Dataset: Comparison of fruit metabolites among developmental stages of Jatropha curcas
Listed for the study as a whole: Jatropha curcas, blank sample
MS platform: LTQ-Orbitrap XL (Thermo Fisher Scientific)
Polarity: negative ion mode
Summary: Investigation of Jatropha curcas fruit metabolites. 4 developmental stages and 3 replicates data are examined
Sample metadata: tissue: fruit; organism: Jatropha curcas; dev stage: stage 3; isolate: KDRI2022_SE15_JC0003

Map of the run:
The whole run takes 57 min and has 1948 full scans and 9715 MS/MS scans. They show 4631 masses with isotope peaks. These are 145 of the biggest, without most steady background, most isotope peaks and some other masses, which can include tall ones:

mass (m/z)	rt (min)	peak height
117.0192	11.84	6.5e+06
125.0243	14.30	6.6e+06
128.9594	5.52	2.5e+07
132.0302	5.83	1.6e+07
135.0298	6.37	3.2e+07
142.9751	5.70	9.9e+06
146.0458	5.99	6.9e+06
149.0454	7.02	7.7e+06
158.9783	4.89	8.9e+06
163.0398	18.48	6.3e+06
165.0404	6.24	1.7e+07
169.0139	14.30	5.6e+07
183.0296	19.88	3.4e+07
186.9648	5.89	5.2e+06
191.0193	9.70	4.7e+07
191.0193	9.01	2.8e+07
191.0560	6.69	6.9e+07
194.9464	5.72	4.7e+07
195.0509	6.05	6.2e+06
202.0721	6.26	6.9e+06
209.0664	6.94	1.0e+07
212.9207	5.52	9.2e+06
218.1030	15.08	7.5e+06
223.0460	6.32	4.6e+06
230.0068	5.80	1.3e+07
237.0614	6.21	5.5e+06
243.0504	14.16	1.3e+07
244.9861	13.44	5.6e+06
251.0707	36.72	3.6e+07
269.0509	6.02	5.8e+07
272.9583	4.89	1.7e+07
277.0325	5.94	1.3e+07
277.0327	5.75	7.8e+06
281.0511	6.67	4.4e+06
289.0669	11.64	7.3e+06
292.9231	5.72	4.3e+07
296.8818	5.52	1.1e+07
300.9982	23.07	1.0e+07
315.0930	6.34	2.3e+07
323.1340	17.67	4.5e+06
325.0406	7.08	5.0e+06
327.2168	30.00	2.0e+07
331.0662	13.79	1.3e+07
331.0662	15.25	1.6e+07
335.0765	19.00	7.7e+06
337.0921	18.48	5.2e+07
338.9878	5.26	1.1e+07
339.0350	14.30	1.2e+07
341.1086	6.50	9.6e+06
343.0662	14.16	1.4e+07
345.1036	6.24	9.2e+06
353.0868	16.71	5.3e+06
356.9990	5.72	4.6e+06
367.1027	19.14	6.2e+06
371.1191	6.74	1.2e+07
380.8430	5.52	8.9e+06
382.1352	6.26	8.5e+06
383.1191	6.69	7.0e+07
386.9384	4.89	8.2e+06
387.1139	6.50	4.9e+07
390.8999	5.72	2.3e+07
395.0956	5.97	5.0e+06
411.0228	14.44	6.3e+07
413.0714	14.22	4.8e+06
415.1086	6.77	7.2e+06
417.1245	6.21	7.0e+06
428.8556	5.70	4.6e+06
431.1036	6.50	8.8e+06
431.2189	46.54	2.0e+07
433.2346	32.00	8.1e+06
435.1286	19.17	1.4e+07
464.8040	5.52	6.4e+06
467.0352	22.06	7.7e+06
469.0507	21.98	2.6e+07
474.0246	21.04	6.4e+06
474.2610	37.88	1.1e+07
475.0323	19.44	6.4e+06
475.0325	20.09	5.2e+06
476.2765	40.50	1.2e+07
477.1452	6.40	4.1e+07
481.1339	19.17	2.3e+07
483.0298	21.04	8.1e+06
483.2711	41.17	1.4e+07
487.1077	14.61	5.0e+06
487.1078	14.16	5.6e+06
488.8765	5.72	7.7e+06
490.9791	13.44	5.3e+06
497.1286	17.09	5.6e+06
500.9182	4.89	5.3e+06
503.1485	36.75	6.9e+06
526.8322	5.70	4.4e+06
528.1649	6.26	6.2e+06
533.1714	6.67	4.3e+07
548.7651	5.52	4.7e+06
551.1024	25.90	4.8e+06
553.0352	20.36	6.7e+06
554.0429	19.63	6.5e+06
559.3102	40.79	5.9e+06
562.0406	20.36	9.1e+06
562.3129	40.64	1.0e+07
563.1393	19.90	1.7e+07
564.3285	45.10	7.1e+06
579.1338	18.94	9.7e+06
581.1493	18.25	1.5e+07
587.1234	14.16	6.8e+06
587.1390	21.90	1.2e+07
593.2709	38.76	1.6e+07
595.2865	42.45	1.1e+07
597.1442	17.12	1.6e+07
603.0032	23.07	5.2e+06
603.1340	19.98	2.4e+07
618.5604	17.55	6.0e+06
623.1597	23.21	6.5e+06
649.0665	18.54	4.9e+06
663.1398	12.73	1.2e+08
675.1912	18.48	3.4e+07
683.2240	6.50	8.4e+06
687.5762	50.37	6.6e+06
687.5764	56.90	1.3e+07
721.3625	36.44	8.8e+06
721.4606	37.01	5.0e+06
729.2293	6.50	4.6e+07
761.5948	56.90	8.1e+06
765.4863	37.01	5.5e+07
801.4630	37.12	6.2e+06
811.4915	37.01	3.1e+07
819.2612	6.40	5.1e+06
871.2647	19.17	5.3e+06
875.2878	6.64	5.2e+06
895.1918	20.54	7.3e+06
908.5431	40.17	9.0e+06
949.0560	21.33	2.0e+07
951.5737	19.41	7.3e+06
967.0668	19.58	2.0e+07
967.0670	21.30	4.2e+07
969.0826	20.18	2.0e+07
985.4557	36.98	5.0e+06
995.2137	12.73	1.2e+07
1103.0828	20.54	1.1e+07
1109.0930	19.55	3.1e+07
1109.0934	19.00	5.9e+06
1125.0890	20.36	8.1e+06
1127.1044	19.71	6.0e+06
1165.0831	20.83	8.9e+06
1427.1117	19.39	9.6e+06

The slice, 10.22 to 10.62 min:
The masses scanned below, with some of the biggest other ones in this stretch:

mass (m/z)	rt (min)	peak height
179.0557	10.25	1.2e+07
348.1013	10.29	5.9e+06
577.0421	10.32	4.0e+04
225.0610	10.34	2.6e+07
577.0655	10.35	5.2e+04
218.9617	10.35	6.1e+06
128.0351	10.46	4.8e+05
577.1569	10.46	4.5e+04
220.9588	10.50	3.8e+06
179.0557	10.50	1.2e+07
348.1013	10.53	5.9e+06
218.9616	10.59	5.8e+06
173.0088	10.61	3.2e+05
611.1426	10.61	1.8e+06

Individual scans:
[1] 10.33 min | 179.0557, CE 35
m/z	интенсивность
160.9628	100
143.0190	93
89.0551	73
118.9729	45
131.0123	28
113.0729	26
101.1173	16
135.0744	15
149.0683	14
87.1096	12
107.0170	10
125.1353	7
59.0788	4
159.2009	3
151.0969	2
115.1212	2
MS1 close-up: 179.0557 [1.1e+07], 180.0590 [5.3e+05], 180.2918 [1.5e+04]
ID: Tentative composition C6H11O6-. This scan alone may not settle the call. Much of the strong signal is not assigned to this ion.

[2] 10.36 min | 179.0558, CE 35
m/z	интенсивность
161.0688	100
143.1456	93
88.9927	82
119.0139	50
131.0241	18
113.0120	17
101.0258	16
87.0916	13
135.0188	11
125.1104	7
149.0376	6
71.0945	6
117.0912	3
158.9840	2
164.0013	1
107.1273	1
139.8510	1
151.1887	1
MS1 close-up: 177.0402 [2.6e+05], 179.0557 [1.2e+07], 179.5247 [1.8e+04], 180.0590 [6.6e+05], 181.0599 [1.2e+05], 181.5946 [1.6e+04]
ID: Tentative composition C6H11O6-. This scan alone may not settle the call. Much of the strong signal is not assigned to this ion.

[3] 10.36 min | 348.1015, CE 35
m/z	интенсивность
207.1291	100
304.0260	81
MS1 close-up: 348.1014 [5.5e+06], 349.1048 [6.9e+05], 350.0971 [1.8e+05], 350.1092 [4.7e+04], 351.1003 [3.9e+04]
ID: Tentative composition C16H18N3O4S-. This scan alone may not settle the call. Much of the strong signal is not assigned to this ion.

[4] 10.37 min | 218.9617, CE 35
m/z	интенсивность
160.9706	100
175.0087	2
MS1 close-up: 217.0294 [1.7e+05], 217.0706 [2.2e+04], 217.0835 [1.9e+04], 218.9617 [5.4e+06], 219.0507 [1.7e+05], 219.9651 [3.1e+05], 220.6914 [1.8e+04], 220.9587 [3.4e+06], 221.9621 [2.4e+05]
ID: Tentative composition C8H5Cl2O3-. Much of the strong signal is not assigned to this ion.

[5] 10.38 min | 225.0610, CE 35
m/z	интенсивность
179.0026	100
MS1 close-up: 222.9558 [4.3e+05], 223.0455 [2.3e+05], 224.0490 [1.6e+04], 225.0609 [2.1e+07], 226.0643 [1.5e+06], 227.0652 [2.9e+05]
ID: Tentative composition C7H13O8-. This ion alone may not settle the call. Much of the strong signal is not assigned to this ion.

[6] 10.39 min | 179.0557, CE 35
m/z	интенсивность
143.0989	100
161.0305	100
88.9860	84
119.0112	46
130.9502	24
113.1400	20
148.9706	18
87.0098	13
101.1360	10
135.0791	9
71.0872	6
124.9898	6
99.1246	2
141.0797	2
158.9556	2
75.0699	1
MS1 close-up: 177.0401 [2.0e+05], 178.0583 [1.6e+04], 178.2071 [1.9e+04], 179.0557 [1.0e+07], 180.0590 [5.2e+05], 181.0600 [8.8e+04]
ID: Tentative composition C6H11O6-. This scan alone may not settle the call. Much of the strong signal is not assigned to this ion.

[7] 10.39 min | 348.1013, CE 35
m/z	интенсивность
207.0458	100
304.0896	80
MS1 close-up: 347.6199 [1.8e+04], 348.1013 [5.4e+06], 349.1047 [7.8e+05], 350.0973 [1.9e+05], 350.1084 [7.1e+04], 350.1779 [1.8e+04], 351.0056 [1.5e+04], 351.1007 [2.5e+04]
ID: [M-H]- of C16H19N3O4S; a weak lead is Ampicillin, CC1(C)SC2C(NC(=O)C(N)c3ccccc3)C(=O)N2C1C(=O)O or something close to it. This scan alone may not settle the call.

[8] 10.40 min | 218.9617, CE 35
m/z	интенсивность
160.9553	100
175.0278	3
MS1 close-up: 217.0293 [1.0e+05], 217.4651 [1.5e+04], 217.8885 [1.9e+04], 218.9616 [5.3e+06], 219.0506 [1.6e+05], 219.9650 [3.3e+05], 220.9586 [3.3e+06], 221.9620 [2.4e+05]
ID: [M-H]- of C8H6Cl2O3; a weak lead is 2,4-Dichlorophenoxyacetic acid, O=C(O)COc1ccc(Cl)cc1Cl or something close to it. Likely class: Benzene and substituted derivatives.
Possible structures for C8H6Cl2O3 [M-H]- (probability):
  2,4-Dichlorophenoxyacetic acid, O=C(O)COc1ccc(Cl)cc1Cl (0.31)
  none of these (0.69)
Annotated peaks:
  160.9553 = C6H3Cl2O- (C2H2O2 lost)

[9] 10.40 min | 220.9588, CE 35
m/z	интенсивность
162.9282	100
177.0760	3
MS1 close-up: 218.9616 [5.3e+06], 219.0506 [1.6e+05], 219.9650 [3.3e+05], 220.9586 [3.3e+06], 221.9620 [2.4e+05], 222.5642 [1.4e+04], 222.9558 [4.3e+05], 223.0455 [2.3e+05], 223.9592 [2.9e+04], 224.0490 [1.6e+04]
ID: The ion is C8H5Cl2O3-. What was isolated is the M+2 isotope of that ion.

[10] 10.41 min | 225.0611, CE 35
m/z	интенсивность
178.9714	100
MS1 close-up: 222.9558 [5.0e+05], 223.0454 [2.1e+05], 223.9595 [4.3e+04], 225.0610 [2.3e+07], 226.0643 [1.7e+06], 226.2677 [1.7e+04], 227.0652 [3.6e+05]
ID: Tentative composition C7H13O8-. This ion alone may not settle the call. Much of the strong signal is not assigned to this ion.

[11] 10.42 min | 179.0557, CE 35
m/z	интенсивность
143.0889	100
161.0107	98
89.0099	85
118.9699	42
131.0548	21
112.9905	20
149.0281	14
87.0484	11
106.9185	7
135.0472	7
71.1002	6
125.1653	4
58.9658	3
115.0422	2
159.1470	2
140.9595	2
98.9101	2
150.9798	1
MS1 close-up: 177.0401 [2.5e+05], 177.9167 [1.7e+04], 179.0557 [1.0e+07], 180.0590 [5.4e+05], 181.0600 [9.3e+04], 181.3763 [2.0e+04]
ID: Tentative composition C6H11O6-. This scan alone may not settle the call. Much of the strong signal is not assigned to this ion.

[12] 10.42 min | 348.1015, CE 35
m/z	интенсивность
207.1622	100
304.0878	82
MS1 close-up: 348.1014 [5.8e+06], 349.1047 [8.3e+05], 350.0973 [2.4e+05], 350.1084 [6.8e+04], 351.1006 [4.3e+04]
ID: Tentative composition C16H18N3O4S-. This scan alone may not settle the call. Much of the strong signal is not assigned to this ion.

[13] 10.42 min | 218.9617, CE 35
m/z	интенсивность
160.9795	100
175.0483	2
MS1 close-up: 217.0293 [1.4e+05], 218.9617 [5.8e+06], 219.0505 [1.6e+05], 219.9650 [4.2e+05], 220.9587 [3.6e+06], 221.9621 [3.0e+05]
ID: Tentative composition C8H5Cl2O3-. Much of the strong signal is not assigned to this ion.

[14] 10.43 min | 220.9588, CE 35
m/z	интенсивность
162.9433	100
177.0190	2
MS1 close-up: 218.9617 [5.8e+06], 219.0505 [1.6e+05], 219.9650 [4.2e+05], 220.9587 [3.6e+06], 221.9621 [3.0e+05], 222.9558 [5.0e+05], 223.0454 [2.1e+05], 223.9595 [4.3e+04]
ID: Tentative composition C8H5Cl2O3-. What was isolated is the M+2 isotope of that ion.

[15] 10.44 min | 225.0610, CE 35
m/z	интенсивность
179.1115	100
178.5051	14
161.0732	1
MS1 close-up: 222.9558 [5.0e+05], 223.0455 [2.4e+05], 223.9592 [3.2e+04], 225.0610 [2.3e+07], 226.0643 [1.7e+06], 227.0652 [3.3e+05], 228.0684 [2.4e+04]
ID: Tentative composition C7H13O8-. This ion alone may not settle the call. Much of the strong signal is not assigned to this ion.

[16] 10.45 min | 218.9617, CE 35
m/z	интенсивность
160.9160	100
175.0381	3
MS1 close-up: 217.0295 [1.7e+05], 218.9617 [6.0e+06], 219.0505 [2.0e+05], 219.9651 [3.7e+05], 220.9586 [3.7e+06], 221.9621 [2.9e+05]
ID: The ion is C8H5Cl2O3-. This scan alone may not settle the call. Much of the strong signal is not assigned to this ion.

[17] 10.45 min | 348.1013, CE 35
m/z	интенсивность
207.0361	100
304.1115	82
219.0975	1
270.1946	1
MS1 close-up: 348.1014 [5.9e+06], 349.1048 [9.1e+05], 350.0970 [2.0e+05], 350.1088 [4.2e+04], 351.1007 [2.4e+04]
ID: [M-H]- of C16H19N3O4S; a weak lead is Ampicillin, CC1(C)SC2C(NC(=O)C(N)c3ccccc3)C(=O)N2C1C(=O)O or something close to it. This scan alone may not settle the call.
Annotated peaks:
  304.1115 = C15H18N3O2S- (CO2 lost)

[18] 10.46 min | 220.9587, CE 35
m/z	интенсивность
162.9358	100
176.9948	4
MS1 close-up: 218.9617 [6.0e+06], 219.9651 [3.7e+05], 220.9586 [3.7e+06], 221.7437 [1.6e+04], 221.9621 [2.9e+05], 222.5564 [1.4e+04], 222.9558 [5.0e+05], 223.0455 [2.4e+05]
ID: Tentatively 2,4-Dichlorophenoxyacetic acid, O=C(O)COc1ccc(Cl)cc1Cl (C8H6Cl2O3, [M-H]-). Likely class: Benzene and substituted derivatives. What was isolated is the M+2 isotope of that ion.

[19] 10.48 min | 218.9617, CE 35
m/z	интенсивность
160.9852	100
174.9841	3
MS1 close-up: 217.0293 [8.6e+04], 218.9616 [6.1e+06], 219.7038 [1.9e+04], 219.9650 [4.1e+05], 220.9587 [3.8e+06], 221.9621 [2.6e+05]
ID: Tentative composition C8H5Cl2O3-. Much of the strong signal is not assigned to this ion.

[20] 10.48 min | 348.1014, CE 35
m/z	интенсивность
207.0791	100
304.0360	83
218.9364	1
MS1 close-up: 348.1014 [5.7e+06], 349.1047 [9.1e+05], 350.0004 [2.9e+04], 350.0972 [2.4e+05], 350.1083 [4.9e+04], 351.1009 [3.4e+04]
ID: [M-H]- of C16H19N3O4S; a weak lead is Ampicillin, CC1(C)SC2C(NC(=O)C(N)c3ccccc3)C(=O)N2C1C(=O)O or something close to it. This scan alone may not settle the call.

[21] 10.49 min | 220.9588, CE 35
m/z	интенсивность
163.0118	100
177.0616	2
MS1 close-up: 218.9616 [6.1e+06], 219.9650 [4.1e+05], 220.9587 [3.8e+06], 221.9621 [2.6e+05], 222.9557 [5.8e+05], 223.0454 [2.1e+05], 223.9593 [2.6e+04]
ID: Tentative composition C8H5Cl2O3-. What was isolated is the M+2 isotope of that ion.

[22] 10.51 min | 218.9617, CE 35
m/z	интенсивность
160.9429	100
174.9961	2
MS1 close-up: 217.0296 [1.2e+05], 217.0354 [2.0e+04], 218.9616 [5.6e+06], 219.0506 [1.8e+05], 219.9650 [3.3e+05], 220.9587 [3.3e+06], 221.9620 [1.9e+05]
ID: The ion is C8H5Cl2O3-. This scan alone may not settle the call. Much of the strong signal is not assigned to this ion.

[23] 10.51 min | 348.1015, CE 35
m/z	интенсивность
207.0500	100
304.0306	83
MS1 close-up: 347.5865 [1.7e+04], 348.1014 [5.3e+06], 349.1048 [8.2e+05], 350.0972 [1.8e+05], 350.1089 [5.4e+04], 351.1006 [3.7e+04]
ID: [M-H]- of C16H19N3O4S; a weak lead is Ampicillin, CC1(C)SC2C(NC(=O)C(N)c3ccccc3)C(=O)N2C1C(=O)O or something close to it. This scan alone may not settle the call.
Annotated peaks:
  207.0500 = C11H11O2S-

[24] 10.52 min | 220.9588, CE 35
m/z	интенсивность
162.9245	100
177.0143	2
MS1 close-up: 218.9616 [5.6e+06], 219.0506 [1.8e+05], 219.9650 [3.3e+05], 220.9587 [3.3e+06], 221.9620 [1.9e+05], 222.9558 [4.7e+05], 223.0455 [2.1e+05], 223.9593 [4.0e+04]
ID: The ion is C8H5Cl2O3-. What was isolated is the M+2 isotope of that ion.

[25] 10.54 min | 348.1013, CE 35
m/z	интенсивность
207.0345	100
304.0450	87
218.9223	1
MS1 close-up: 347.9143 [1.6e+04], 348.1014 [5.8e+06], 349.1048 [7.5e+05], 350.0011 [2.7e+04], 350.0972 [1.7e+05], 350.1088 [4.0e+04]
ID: [M-H]- of C16H19N3O4S; a weak lead is Ampicillin, CC1(C)SC2C(NC(=O)C(N)c3ccccc3)C(=O)N2C1C(=O)O or something close to it. This scan alone may not settle the call.

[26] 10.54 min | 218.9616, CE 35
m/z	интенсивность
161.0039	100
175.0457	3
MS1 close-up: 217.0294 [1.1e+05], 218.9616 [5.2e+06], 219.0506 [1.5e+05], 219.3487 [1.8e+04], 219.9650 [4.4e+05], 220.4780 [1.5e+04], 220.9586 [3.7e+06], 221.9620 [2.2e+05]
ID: Tentative composition C8H5Cl2O3-. This scan alone may not settle the call. Much of the strong signal is not assigned to this ion.

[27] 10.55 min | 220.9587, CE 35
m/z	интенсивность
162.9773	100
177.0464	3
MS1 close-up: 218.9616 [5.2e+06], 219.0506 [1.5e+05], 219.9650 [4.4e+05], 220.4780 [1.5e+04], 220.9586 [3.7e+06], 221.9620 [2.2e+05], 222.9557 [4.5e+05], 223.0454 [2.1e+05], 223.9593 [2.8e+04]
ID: Tentative composition C8H5Cl2O3-. What was isolated is the M+2 isotope of that ion.

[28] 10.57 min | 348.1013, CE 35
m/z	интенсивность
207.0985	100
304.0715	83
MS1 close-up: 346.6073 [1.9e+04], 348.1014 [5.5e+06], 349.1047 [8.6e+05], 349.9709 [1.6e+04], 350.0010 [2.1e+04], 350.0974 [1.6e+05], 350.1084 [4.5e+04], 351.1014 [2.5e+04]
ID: Tentative composition C16H18N3O4S-. This scan alone may not settle the call. Much of the strong signal is not assigned to this ion.

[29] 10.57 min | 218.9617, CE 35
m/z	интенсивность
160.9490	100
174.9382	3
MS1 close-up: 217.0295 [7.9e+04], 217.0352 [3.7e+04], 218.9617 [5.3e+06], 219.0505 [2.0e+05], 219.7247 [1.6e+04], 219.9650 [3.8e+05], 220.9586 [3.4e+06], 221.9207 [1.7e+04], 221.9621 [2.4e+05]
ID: Tentative composition C8H5Cl2O3-. This scan alone may not settle the call. Much of the strong signal is not assigned to this ion.

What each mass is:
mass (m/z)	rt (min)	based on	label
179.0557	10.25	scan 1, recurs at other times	tentatively C6H11O6- (the spectrum may be mixed) (perhaps background, or a peak's tail)
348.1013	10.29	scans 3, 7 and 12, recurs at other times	tentatively Ampicillin or an isomer, C16H19N3O4S [M-H]- (perhaps background, or a peak's tail)
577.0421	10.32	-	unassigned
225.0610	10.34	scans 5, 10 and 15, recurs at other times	tentatively C7H13O8- (the spectrum may be mixed) (perhaps background, or a peak's tail)
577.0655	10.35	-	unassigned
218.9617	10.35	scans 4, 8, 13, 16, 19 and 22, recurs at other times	tentatively 2,4-Dichlorophenoxyacetic acid or an isomer, C8H6Cl2O3 [M-H]- (perhaps background, or a peak's tail)
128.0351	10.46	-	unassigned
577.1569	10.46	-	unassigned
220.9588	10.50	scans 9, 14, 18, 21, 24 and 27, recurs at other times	perhaps an isotope peak of C8H5Cl2O3- (perhaps background, or a peak's tail)
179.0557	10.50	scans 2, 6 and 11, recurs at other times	tentatively C6H11O6- (the spectrum may be mixed) (perhaps background, or a peak's tail)
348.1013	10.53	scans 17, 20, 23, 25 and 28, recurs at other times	tentatively Ampicillin or an isomer, C16H19N3O4S [M-H]- (perhaps background, or a peak's tail)
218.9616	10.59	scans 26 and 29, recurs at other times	tentatively C8H5Cl2O3- (the spectrum may be mixed) (perhaps background, or a peak's tail)
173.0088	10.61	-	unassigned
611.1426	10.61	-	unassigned